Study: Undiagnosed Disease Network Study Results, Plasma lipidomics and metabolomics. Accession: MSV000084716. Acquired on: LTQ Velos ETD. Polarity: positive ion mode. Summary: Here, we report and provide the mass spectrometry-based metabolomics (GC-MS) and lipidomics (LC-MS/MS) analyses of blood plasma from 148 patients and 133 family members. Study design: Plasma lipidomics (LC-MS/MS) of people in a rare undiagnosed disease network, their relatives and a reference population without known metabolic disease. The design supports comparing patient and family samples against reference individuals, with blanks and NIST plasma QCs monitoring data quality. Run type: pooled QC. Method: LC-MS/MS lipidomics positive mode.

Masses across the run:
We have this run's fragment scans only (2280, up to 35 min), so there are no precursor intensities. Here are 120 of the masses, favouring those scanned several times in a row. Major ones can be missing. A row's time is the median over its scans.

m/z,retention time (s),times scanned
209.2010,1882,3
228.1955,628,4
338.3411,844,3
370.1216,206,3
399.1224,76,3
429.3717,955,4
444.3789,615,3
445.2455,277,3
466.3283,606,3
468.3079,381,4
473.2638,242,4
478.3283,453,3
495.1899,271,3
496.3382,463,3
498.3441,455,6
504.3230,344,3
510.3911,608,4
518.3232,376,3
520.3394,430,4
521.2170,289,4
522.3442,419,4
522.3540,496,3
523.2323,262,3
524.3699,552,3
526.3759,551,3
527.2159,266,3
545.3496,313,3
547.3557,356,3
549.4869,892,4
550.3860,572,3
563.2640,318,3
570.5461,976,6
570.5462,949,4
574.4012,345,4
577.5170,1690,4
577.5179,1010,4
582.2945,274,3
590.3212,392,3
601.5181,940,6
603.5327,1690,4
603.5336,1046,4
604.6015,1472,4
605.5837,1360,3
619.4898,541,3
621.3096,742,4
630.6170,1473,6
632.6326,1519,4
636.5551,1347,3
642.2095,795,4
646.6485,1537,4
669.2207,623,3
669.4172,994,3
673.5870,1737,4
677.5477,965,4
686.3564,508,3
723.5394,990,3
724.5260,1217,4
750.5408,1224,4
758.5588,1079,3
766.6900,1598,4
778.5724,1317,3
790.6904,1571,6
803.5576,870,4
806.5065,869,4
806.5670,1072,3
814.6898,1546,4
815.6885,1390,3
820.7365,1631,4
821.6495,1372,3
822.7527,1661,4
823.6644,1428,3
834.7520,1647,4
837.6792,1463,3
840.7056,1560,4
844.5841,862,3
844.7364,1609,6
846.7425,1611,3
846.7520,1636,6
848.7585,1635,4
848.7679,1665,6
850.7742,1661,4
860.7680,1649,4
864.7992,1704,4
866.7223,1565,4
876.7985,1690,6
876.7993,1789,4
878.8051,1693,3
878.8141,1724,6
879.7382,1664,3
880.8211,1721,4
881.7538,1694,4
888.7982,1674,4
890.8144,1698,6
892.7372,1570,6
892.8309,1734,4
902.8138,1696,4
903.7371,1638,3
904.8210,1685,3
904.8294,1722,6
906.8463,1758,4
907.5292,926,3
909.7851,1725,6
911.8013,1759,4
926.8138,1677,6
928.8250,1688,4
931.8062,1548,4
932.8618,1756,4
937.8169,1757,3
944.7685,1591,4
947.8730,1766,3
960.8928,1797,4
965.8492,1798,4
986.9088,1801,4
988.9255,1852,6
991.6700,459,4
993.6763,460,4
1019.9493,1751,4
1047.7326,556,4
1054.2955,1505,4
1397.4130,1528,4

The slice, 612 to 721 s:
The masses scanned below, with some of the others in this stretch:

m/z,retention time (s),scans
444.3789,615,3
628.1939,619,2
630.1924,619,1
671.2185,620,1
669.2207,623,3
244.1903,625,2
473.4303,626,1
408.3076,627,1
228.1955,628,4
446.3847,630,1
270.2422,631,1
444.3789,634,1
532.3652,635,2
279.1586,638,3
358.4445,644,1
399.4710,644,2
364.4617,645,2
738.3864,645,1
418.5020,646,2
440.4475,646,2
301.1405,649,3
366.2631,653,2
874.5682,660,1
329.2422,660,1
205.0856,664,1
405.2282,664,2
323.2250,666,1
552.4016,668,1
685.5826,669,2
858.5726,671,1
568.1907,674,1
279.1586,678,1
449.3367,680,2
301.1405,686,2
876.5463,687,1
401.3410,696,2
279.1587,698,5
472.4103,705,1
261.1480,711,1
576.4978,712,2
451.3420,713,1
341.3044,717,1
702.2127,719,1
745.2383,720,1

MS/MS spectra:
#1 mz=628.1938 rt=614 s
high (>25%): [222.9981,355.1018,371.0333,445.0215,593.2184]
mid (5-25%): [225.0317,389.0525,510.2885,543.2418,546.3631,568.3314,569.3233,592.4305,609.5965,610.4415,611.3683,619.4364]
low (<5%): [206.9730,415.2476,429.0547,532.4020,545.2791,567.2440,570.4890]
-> Likely siloxane background ion. This scan alone may not settle the call. (p = 0.93)

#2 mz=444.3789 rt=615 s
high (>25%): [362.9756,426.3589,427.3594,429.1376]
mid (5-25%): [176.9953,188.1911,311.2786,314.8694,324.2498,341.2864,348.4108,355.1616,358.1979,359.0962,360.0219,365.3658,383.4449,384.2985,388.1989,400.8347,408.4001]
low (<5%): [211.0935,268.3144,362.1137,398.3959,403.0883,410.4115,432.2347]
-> Likely siloxane background ion. This scan alone may not settle the call. (p = 0.93)

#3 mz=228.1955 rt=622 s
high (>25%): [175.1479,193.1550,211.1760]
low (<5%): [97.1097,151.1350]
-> Tentative composition C13H26NO2+.

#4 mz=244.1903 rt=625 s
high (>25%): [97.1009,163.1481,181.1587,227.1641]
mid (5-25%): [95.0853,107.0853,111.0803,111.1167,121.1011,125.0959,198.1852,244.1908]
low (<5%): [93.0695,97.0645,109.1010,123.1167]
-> Ion formula C13H26NO3+; adduct and structure open. (p = 1.00).
Peak assignments: 95.0853: C7H11+ loss of C6H15NO3 | 97.1009: C7H13+ loss of C6H13NO3 | 107.0853: C8H11+ | 111.0803: C7H11O+ loss of C6H15NO2 | 111.1167: C8H15+ loss of C5H11NO3 | 121.1011: C9H13+ | 125.0959: C8H13O+ loss of C5H13NO2 | 163.1481: C12H19+ | 181.1587: C12H21O+ loss of CH5NO2 | 198.1852: C12H24NO+ loss of CH2O2 | 227.1641: C13H23O3+ loss of NH3 | 244.1908: C13H26NO3+ (precursor)

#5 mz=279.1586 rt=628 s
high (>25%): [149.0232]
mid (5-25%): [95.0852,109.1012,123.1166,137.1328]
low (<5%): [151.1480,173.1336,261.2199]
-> Tentatively Dibutyl phthalate, CCCCOC(=O)c1ccccc1C(=O)OCCCC or a related isomer (C16H22O4, [M+H]+). (p = 0.50).
Peak assignments: 95.0852: C7H11+ loss of C9H12O4 | 109.1012: C8H13+ loss of C8H10O4 | 123.1166: C9H15+ loss of C7H8O4 | 137.1328: C10H17+ loss of C6H6O4 | 149.0232: C8H5O3+ loss of C8H18O | 151.1480: C11H19+ loss of C5H4O4

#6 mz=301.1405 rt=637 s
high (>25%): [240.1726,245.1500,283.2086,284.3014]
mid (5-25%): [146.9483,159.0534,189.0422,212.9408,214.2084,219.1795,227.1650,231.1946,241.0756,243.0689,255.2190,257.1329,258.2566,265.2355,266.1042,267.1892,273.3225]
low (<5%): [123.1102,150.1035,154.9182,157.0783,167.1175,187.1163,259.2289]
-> Tentative composition C16H22NaO4+. This scan alone may not settle the call. Much of the strong signal is not assigned to this ion.

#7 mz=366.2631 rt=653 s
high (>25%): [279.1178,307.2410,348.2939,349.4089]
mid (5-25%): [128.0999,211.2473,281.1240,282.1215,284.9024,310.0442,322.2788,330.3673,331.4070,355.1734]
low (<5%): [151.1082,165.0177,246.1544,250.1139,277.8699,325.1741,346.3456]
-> Tentative composition C21H36NO4+. Much of the strong signal is not assigned to this ion.

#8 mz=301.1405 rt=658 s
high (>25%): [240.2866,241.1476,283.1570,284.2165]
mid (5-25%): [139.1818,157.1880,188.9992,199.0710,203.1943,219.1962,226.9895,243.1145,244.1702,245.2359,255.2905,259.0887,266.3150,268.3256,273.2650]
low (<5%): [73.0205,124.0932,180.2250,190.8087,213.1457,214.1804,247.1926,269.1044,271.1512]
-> Tentative composition C16H22NaO4+. This scan alone may not settle the call. Much of the strong signal is not assigned to this ion.

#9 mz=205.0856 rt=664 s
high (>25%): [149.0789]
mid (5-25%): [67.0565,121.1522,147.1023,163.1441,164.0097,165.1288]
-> Tentative composition C12H13O3+. This scan alone may not settle the call. Much of the strong signal is not assigned to this ion.

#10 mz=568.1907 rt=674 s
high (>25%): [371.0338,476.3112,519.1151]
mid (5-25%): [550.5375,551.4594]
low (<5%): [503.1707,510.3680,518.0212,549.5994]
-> Likely siloxane background ion. This scan alone may not settle the call. (p = 0.93)

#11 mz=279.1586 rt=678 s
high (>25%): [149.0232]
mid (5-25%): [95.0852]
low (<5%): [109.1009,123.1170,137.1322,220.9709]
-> Tentatively Dibutyl phthalate, CCCCOC(=O)c1ccccc1C(=O)OCCCC or a related isomer (C16H22O4, [M+H]+). (p = 0.51). Class: Benzene and substituted derivatives.
Peak assignments: 95.0852: C7H11+ loss of C9H12O4 | 109.1009: C8H13+ loss of C8H10O4 | 149.0232: C8H5O3+ loss of C8H18O

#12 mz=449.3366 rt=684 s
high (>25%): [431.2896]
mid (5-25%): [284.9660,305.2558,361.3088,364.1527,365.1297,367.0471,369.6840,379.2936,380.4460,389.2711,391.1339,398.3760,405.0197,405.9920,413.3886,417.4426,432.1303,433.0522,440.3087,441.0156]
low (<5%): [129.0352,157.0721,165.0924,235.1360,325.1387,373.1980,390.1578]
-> Tentative composition C26H45N2O4+. This scan alone may not settle the call. Much of the strong signal is not assigned to this ion.

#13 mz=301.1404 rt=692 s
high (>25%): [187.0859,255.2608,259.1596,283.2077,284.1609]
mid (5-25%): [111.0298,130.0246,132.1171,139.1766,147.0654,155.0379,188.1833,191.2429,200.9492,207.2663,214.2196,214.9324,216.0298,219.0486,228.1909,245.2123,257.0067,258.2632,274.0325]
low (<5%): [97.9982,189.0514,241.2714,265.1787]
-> Ion formula C16H22NaO4+; adduct and structure open. Another ion of the same compound would help confirm this. Much of the strong signal is not assigned to this ion.

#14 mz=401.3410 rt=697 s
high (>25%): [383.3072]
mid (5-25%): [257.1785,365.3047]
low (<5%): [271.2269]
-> Ion formula C27H45O2+; adduct and structure open. This scan alone may not settle the call. Much of the strong signal is not assigned to this ion.

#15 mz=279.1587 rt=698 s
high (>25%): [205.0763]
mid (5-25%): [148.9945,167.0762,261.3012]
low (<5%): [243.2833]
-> Ion formula C16H23O4+; adduct and structure open. This scan alone may not settle the call. Much of the strong signal is not assigned to this ion.

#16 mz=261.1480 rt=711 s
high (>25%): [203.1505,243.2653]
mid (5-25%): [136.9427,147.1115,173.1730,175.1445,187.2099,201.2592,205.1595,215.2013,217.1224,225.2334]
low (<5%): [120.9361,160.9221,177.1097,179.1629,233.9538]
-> Ion formula C16H21O3+; adduct and structure open. This scan alone may not settle the call. Much of the strong signal is not assigned to this ion.

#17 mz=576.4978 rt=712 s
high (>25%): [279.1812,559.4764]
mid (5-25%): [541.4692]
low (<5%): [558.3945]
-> Ion formula C36H66NO4+; adduct and structure open. This scan alone may not settle the call.

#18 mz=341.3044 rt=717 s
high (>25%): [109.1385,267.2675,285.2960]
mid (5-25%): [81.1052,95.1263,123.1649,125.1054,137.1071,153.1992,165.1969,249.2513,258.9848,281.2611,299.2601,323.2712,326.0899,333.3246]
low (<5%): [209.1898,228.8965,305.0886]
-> Tentative composition C21H41O3+. Much of the strong signal is not assigned to this ion.

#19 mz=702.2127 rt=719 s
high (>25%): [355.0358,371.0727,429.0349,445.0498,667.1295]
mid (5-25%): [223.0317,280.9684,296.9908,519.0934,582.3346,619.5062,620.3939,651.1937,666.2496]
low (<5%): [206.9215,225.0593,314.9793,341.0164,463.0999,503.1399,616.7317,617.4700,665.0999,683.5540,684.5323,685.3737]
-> Likely siloxane background ion. This scan alone may not settle the call. (p = 0.93)

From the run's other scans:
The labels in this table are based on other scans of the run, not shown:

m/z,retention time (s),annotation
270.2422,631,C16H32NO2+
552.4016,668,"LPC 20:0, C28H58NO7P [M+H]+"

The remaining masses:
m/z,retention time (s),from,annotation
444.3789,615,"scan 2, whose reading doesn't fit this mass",no label
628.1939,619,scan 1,probably a siloxane background ion
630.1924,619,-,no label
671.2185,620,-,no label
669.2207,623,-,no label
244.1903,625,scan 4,C13H26NO3+
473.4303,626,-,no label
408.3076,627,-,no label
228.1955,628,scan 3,tentatively C13H26NO2+
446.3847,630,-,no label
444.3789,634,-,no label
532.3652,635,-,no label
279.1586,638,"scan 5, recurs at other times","tentatively Dibutyl phthalate or an isomer, C16H22O4 [M+H]+, usually a lab contaminant (perhaps background, or a peak's tail)"
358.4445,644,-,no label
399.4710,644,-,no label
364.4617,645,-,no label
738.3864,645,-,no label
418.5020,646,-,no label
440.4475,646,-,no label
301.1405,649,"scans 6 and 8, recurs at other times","tentatively C16H22NaO4+ (the spectrum may be mixed) (perhaps background, or a peak's tail)"
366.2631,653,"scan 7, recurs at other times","tentatively C21H36NO4+ (the spectrum may be mixed) (perhaps background, or a peak's tail)"
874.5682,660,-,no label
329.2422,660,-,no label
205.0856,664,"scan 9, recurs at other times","tentatively C12H13O3+ (the spectrum may be mixed) (perhaps background, or a peak's tail)"
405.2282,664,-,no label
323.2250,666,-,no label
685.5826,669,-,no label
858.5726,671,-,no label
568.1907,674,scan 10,probably a siloxane background ion
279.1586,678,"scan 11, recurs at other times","tentatively Dibutyl phthalate or an isomer, C16H22O4 [M+H]+, usually a lab contaminant (perhaps background, or a peak's tail)"
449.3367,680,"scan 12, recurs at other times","tentatively C26H45N2O4+ (the spectrum may be mixed) (perhaps background, or a peak's tail)"
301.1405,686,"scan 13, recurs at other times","probably C16H22NaO4+ (the spectrum may be mixed) (perhaps background, or a peak's tail)"
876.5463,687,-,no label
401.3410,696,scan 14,probably C27H45O2+ (the spectrum may be mixed)
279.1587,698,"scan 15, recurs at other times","probably C16H23O4+ (the spectrum may be mixed) (perhaps background, or a peak's tail)"
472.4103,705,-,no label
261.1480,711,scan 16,probably C16H21O3+ (the spectrum may be mixed)
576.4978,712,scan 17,probably C36H66NO4+
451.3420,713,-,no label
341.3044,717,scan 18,tentatively C21H41O3+ (the spectrum may be mixed)
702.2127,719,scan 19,probably a siloxane background ion
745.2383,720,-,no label